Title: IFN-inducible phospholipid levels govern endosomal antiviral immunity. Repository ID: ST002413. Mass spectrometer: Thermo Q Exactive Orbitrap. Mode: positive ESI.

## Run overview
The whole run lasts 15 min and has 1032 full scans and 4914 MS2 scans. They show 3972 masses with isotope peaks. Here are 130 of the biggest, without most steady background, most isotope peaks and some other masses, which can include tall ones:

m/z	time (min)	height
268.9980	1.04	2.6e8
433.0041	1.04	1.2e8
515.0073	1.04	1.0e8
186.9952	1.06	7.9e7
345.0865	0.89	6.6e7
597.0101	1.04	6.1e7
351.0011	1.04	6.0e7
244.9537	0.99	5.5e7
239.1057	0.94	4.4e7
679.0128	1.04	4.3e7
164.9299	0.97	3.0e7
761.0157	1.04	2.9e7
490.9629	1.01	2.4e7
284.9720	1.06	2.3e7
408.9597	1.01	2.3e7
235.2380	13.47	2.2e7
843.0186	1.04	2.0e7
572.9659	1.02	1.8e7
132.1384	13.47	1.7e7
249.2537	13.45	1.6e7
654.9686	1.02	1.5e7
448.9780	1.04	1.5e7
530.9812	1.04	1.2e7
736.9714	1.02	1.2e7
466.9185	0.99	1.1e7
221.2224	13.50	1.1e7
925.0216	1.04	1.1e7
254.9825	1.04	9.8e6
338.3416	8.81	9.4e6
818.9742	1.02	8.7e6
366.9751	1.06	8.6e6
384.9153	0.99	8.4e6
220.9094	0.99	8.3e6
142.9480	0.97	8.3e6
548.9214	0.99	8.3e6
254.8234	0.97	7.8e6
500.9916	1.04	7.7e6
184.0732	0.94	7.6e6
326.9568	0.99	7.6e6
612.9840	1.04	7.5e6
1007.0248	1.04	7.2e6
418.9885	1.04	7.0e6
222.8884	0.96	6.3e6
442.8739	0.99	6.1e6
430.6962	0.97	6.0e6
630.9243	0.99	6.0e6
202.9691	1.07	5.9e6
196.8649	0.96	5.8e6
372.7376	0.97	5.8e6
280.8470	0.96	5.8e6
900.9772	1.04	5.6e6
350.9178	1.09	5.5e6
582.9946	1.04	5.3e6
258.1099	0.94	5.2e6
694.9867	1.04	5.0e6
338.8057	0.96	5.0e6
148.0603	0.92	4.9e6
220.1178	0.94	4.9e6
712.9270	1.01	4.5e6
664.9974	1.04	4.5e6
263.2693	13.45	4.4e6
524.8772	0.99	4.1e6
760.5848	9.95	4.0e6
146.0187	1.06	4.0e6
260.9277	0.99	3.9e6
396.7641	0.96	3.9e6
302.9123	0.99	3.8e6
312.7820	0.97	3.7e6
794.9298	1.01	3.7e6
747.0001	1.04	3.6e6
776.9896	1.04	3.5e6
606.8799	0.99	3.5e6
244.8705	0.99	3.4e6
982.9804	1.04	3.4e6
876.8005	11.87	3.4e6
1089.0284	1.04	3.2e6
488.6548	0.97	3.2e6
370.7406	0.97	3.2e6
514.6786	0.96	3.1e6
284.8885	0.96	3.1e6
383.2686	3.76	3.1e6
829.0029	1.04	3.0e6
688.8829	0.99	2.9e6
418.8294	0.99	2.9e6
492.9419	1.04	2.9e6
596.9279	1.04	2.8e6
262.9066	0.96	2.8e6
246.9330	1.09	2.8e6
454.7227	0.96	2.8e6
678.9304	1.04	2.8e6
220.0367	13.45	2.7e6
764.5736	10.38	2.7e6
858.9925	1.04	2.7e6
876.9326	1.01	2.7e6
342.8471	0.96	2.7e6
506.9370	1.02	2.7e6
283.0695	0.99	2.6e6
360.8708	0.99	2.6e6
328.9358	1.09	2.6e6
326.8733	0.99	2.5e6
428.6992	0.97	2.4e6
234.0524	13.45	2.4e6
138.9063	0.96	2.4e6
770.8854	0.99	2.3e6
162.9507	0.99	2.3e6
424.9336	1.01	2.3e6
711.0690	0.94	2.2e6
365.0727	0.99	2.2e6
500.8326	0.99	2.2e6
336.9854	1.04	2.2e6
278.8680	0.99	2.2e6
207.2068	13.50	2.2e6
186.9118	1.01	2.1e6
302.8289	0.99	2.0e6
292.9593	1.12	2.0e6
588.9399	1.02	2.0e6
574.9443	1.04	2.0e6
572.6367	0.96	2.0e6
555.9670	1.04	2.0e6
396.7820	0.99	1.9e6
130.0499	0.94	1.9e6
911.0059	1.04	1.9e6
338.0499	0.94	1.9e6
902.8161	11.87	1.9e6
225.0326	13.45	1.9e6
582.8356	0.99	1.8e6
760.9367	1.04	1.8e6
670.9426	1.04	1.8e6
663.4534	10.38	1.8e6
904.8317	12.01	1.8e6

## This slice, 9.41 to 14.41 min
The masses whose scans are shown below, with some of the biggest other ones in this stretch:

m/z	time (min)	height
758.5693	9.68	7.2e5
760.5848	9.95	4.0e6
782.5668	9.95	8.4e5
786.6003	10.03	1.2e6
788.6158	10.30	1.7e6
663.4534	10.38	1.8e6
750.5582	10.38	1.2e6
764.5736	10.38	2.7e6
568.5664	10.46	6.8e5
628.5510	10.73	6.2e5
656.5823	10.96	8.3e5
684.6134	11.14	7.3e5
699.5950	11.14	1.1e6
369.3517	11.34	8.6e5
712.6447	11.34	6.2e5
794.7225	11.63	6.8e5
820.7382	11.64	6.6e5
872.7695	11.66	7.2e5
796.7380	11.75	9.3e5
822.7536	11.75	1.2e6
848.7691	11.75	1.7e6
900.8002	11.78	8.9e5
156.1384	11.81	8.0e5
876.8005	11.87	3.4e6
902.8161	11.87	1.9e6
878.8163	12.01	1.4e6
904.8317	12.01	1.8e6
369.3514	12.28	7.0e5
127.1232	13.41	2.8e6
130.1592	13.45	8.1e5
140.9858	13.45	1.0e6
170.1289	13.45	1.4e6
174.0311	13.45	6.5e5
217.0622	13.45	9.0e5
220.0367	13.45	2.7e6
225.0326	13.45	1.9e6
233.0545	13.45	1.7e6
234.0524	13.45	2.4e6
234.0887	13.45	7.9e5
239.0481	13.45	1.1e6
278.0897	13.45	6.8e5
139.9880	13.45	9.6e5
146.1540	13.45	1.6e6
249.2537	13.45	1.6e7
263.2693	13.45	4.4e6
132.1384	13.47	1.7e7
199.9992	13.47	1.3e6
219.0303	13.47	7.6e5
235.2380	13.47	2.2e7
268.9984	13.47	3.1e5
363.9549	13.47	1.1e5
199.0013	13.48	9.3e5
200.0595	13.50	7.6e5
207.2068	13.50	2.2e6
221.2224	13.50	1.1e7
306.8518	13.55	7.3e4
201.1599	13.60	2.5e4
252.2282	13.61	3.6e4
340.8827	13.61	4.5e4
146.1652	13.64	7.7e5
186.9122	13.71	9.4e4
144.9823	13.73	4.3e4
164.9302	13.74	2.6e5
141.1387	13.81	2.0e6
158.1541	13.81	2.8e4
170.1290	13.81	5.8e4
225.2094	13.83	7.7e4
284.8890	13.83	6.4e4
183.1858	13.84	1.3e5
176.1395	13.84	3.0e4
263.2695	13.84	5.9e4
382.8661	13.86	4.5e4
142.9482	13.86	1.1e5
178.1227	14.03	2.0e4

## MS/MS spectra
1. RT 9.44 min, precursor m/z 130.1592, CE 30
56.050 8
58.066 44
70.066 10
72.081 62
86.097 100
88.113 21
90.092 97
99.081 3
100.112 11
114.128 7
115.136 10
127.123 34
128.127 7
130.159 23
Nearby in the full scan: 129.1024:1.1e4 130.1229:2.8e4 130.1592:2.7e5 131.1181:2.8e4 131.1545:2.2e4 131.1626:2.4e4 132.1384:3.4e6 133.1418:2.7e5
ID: The ion is C8H20N+.
Structure candidates for C8H20N [M]+, most likely first:
0.06 diethyl-methyl-propylazanium, CCC[N+](C)(CC)CC
0.04 Tetraethylammonium, CC[N+](CC)(CC)CC
0.90 not listed
Annotated peaks:
58.066 C3H8N+
72.081 C4H10N+
86.097 C5H12N+
88.113 C5H14N+
100.112 C6H14N+
114.128 C7H16N+
130.159 C8H20N+ (precursor)

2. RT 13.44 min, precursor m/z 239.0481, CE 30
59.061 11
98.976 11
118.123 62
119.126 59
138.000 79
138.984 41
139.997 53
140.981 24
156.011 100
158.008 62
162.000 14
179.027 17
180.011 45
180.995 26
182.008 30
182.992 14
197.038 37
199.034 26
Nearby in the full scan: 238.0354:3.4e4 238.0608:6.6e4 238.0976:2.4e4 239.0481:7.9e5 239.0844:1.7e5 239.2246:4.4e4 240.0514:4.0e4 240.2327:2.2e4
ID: Neutral losses: C2H2O to 197.038, C2H4O2 to 179.027.

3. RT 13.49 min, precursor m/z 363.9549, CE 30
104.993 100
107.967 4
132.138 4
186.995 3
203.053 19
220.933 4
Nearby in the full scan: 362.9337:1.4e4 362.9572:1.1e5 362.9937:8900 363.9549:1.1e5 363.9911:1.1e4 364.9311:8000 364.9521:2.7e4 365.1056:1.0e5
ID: Probably not a sample metabolite as such: salt cluster ion, C6H11NO8PNa3K+.

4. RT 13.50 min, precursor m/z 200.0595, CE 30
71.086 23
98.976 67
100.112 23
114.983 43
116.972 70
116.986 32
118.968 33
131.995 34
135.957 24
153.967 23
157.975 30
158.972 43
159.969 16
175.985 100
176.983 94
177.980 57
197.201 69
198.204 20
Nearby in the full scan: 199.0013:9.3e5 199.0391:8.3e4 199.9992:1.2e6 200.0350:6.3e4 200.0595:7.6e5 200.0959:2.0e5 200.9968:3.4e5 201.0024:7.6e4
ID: Unassigned. The spectrum may be mixed.

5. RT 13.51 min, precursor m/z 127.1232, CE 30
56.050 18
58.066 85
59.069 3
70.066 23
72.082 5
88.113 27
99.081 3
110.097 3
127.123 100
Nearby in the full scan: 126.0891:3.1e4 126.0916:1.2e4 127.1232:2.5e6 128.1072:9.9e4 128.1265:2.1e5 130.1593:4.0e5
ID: C7H15N2+; most likely C7H14N2 as [M+H]+. No structure assigned.
Annotated peaks:
56.050 C3H6N+
58.066 C3H8N+
70.066 C4H8N+
72.082 C4H10N+
88.113 C5H14N+
127.123 C7H15N2+ (precursor)

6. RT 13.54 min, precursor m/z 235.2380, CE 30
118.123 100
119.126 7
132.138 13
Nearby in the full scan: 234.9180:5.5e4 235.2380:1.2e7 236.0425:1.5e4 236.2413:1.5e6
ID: Ion formula probably C12H31N2O2+. The call may need more than this one scan.
Annotated peaks:
118.123 C6H16NO+
132.138 C7H18NO+

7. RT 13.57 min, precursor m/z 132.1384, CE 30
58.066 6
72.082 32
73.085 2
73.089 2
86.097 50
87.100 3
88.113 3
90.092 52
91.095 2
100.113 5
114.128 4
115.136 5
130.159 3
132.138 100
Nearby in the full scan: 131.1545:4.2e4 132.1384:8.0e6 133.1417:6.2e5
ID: Elutes with scan 6, which has this ion among its fragments, so it may be a piece formed before the scan. Without that clue: C7H18NO+; most likely C7H17NO as [M+H]+. No structure assigned.
Structure candidates for C7H17NO [M+H]+, most likely first:
0.13 N-methyl-N-propylpropan-1-amine oxide, CCC[N+](C)([O-])CCC (in silico)
0.87 not listed
Annotated peaks:
58.066 C3H8N+
72.082 C4H10N+
86.097 C5H12N+
88.113 C5H14N+
90.092 C4H12NO+
100.113 C6H14N+
114.128 C7H16N+
132.138 C7H18NO+ (precursor)

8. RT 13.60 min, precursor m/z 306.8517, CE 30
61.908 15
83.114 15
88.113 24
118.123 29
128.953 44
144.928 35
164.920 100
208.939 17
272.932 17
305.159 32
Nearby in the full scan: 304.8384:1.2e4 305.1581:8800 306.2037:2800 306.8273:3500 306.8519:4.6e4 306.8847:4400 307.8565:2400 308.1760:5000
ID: Reads as inorganic or metal-containing ion.

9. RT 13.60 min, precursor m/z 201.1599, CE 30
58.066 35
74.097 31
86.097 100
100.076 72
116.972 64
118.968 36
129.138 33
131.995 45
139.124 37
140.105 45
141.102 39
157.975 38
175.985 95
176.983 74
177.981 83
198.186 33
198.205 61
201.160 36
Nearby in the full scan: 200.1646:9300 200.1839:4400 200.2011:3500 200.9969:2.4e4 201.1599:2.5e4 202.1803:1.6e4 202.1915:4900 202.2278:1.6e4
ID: Ion formula probably C10H21N2O2+. Much of the strong signal is not assigned to this ion. The spectrum may be mixed.

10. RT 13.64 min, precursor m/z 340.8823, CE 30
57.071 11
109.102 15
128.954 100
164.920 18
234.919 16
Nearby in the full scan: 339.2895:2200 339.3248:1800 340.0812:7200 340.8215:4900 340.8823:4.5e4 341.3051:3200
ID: Reads as inorganic or metal-containing ion.

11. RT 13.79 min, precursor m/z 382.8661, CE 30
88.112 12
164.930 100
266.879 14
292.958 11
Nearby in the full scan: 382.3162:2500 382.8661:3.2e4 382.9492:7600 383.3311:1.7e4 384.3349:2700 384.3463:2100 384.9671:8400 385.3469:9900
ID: Reads as inorganic or metal-containing ion. This scan alone may not settle the call.

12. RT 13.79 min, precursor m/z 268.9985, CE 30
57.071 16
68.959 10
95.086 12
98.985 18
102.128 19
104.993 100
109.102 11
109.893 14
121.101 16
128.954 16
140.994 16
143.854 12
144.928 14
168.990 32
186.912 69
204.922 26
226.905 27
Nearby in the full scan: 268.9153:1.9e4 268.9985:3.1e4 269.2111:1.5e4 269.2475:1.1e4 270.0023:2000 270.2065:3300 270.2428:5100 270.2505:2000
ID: Unassigned. The spectrum may be mixed.

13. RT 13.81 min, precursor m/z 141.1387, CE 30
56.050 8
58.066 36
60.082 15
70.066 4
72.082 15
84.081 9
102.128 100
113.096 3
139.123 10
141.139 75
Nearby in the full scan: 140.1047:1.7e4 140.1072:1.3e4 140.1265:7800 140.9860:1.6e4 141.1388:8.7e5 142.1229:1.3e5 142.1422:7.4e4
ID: C8H17N2+; most likely C8H16N2 as [M+H]+. No structure assigned.
Annotated peaks:
56.050 C3H6N+
58.066 C3H8N+
60.082 C3H10N+
72.082 C4H10N+
84.081 C5H10N+
102.128 C6H16N+
141.139 C8H17N2+ (precursor)

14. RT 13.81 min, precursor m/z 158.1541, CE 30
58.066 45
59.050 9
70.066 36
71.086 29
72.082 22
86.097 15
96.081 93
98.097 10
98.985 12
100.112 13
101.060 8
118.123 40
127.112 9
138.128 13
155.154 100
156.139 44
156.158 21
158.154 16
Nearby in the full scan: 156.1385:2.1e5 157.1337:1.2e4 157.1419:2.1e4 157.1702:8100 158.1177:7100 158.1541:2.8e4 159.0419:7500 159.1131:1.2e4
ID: C9H20NO+; most likely C9H19NO as [M+H]+. No structure assigned.
Annotated peaks:
58.066 C3H8N+
59.050 C3H7O+
70.066 C4H8N+
71.086 C5H11+
72.082 C4H10N+
86.097 C5H12N+
96.081 C6H10N+
98.097 C6H12N+
100.112 C6H14N+
118.123 C6H16NO+
127.112 C8H15O+
158.154 C9H20NO+ (precursor)

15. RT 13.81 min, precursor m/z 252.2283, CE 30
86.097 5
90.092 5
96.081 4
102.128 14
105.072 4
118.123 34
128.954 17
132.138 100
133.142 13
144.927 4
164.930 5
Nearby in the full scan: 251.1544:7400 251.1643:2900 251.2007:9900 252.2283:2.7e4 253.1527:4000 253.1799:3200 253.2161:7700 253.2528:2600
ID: Fragments with one fitting formula: 132.138 C7H18NO+, 118.123 C6H16NO+, 102.128 C6H16N+.

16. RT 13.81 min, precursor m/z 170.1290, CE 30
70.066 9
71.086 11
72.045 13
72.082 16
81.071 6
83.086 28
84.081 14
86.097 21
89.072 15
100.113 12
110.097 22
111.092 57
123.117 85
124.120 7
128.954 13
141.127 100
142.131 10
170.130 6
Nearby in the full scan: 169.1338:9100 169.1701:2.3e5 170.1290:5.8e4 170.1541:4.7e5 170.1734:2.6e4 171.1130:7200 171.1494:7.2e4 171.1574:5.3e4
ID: Ion formula probably C8H16N3O+. The spectrum may be mixed.
Annotated peaks:
70.066 C4H8N+
71.086 C5H11+
72.045 C3H6NO+
72.082 C4H10N+
81.071 C6H9+
83.086 C6H11+
84.081 C5H10N+
86.097 C5H12N+
89.072 C3H9N2O+
100.113 C6H14N+
110.097 C7H12N+
111.092 C6H11N2+
170.130 C8H16N3O+ (precursor)

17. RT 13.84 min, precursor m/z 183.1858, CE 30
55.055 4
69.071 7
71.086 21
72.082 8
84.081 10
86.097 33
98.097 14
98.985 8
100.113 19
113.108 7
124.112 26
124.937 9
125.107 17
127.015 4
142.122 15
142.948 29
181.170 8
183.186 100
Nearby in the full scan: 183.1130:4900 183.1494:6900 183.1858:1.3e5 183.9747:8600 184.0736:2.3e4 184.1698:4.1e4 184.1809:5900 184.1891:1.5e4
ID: Ion formula probably C11H23N2+.
Annotated peaks:
55.055 C4H7+
69.071 C5H9+
71.086 C5H11+
72.082 C4H10N+
84.081 C5H10N+
86.097 C5H12N+
98.097 C6H12N+
100.113 C6H14N+
113.108 C6H13N2+
124.112 C8H14N+
125.107 C7H13N2+
183.186 C11H23N2+ (precursor)

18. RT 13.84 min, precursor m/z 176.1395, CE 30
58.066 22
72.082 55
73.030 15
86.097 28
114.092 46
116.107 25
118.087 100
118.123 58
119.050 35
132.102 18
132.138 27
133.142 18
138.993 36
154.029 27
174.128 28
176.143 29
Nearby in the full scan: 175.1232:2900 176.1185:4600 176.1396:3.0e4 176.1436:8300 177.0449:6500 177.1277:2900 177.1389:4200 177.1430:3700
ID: Fragments with one fitting formula: 132.138 C7H18NO+, 132.102 C6H14NO2+, 118.123 C6H16NO+, 118.087 C5H12NO2+, 116.107 C6H14NO+, 114.092 C6H12NO+, 86.097 C5H12N+. Commonly read as 86.097 (leucine or isoleucine immonium), though other structures fit.

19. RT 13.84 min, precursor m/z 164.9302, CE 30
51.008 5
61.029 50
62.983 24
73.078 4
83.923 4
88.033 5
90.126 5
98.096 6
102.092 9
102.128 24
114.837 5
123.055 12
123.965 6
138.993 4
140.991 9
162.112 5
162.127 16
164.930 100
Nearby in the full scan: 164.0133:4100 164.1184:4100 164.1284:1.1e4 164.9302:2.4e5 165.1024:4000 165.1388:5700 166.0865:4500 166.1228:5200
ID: Unassigned.

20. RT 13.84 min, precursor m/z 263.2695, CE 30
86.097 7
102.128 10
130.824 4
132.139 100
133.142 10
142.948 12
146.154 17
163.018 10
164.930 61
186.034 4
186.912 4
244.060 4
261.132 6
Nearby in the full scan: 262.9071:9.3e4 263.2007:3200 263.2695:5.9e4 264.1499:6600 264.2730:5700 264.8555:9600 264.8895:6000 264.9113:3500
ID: Ion formula probably C14H35N2O2+. Another ion of the same compound would help confirm this. The spectrum may be mixed.
Annotated peaks:
86.097 C5H12N+
102.128 C6H16N+
132.139 C7H18NO+
146.154 C8H20NO+

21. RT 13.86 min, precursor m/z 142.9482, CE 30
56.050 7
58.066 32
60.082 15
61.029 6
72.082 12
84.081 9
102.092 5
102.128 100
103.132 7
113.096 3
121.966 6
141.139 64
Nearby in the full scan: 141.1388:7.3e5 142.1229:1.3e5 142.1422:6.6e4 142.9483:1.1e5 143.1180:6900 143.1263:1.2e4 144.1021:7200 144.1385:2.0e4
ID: Unknown.

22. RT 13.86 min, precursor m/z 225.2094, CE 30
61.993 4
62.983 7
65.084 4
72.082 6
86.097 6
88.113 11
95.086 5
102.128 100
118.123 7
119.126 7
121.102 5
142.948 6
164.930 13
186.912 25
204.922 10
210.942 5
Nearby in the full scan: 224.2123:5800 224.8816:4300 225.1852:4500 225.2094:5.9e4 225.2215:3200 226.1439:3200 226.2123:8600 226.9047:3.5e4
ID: Fragments with one fitting formula: 102.128 C6H16N+, 88.113 C5H14N+, 86.097 C5H12N+.

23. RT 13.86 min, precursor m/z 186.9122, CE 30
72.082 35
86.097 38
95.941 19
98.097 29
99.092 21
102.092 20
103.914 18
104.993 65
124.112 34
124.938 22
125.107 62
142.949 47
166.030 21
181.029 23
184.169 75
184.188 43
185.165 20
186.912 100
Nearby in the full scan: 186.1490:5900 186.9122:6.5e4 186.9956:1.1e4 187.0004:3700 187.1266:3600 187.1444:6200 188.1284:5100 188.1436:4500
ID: Not annotated.

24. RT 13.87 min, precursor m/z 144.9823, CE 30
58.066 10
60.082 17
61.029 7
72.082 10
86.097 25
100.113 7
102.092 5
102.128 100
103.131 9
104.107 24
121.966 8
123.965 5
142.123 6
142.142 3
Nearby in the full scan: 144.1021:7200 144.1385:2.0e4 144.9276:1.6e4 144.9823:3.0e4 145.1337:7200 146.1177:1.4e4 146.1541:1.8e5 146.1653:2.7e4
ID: Unknown. The spectrum may be mixed.

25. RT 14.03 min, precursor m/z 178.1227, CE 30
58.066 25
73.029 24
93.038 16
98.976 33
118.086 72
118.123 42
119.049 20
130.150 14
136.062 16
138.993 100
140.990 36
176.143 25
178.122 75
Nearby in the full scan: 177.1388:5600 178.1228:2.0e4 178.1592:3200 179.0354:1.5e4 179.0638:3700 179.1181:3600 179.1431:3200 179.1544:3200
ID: Ion formula probably C11H16NO+. The call may need more than this one scan. Much of the strong signal is not assigned to this ion.

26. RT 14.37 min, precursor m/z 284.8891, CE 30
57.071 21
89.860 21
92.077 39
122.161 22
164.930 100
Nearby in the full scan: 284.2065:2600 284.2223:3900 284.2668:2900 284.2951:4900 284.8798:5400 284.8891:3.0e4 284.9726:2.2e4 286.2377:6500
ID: Reads as inorganic or metal-containing ion. This scan alone may not settle the call. The spectrum may be mixed.

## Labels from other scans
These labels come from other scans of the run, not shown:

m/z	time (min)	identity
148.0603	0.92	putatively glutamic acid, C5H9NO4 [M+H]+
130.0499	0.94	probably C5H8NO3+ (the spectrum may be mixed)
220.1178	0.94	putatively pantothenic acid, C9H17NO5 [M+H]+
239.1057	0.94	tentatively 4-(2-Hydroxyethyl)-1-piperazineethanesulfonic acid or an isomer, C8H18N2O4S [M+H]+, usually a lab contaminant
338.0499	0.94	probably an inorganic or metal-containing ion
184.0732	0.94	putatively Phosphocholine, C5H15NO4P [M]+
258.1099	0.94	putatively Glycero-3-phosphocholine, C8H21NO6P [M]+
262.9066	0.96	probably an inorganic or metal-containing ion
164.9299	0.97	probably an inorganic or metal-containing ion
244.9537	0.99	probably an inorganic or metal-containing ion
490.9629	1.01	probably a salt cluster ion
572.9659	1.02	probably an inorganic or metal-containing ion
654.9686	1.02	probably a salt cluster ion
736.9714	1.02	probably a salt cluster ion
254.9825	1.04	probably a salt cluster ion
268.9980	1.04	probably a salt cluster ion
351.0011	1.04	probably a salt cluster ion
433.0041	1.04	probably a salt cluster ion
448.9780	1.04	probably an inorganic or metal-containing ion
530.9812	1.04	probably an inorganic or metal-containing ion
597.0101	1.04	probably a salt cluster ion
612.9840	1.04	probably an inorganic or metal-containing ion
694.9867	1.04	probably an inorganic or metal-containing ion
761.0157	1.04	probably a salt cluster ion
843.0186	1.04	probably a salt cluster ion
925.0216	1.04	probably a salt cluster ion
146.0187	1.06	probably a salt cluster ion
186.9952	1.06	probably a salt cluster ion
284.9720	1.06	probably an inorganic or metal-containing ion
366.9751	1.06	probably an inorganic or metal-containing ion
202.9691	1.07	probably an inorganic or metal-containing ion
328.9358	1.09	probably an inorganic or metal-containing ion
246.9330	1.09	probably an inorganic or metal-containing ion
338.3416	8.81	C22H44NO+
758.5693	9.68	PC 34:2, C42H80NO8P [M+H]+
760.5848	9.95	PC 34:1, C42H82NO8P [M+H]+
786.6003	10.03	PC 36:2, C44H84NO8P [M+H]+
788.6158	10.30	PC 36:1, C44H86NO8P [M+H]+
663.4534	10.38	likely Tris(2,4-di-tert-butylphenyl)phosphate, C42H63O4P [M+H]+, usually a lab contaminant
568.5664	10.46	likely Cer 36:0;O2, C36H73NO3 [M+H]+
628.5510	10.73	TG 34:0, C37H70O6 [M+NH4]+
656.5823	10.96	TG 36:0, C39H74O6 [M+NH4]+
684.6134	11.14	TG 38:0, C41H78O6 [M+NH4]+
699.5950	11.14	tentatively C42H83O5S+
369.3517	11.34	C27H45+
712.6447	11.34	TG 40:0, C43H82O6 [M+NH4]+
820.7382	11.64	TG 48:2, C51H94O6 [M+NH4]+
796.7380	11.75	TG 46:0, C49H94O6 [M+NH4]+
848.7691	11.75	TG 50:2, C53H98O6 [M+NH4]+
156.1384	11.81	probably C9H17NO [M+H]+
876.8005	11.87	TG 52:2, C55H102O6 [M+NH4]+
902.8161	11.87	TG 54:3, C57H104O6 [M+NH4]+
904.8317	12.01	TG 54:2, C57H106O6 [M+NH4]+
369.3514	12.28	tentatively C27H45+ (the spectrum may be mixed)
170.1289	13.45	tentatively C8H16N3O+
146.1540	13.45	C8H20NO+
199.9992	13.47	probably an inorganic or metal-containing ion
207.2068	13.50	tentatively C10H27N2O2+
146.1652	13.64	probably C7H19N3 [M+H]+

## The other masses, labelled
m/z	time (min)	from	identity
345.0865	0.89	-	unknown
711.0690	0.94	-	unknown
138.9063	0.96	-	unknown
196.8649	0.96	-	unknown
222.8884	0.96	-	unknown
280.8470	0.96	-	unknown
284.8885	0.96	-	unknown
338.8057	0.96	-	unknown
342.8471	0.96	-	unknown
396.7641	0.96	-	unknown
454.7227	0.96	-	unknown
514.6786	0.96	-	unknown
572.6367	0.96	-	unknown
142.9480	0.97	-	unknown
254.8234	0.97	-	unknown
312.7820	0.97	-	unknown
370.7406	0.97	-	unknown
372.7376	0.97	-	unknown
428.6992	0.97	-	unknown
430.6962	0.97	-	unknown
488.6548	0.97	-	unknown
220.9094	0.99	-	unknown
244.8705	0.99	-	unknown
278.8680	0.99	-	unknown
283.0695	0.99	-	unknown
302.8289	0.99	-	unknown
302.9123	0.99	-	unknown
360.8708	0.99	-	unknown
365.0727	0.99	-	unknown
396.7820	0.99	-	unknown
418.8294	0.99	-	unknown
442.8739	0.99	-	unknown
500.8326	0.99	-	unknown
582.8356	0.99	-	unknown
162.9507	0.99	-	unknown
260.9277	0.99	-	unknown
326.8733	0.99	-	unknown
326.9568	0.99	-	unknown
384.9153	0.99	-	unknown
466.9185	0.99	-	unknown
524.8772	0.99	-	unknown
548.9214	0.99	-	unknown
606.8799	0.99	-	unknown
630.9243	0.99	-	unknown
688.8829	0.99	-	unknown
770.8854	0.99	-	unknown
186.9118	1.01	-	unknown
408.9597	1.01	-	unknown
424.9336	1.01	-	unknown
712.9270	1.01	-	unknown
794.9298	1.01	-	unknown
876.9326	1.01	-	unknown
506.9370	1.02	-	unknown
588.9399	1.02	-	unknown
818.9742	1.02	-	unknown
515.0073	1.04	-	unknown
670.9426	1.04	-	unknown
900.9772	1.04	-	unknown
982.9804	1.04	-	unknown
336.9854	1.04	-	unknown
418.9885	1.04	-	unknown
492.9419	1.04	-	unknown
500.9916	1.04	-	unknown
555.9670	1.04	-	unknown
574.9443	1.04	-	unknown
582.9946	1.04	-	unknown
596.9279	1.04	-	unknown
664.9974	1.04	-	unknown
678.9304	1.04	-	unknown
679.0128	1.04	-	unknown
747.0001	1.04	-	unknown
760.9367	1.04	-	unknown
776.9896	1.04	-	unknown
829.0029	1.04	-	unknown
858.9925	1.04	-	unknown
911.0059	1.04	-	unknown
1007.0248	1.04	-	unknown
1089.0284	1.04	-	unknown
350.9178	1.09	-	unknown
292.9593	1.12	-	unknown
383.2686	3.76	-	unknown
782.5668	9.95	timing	probably [M+Na]+ of the molecule that gives 760.5848 (PC 34:1)
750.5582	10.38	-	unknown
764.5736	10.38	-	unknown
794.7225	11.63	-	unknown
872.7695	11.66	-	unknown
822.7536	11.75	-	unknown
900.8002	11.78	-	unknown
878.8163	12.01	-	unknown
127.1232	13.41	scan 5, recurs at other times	probably C7H14N2 [M+H]+ (perhaps background, or a peak's tail)
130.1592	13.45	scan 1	C8H20N+
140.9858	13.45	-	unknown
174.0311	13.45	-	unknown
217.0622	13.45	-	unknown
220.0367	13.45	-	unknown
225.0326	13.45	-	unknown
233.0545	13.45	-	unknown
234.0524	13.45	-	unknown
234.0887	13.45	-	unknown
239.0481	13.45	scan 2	unknown
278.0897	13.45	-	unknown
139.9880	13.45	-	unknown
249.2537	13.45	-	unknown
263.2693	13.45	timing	probably [2M+H]+ of the molecule that gives 132.1384 (C7H17NO)
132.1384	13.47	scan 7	probably C7H17NO [M+H]+
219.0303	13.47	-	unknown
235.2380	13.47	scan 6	tentatively C12H31N2O2+
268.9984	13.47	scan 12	unknown
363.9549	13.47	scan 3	probably a salt cluster ion
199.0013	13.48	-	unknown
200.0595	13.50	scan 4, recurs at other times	unknown (perhaps background, or a peak's tail)
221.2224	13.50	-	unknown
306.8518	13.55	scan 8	probably an inorganic or metal-containing ion
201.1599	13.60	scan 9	tentatively C10H21N2O2+ (the spectrum may be mixed)
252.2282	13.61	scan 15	unknown
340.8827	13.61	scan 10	probably an inorganic or metal-containing ion
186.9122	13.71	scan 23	unknown
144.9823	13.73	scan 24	unknown
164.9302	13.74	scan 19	unknown
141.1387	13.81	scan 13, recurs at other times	probably C8H16N2 [M+H]+ (perhaps background, or a peak's tail)
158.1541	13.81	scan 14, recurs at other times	probably C9H19NO [M+H]+ (perhaps background, or a peak's tail)
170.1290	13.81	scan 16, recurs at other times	tentatively C8H16N3O+ (the spectrum may be mixed) (perhaps background, or a peak's tail)
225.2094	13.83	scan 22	unknown
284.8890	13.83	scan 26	probably an inorganic or metal-containing ion
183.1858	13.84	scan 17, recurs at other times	tentatively C11H23N2+ (perhaps background, or a peak's tail)
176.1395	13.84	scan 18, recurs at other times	unknown (perhaps background, or a peak's tail)
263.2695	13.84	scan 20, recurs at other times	tentatively C14H35N2O2+ (the spectrum may be mixed) (perhaps background, or a peak's tail)
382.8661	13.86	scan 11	probably an inorganic or metal-containing ion
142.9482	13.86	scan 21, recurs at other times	unknown (perhaps background, or a peak's tail)
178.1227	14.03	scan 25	tentatively C11H16NO+ (the spectrum may be mixed)

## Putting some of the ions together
- At 9.95 min, 2 masses probably come from one molecule, PC 34:1 (C42H82NO8P): 760.5848 [M+H]+ and 782.5668 [M+Na]+.
- At 13.47 min, 2 masses probably come from one molecule, C7H17NO: 132.1384 [M+H]+ and 263.2693 [2M+H]+.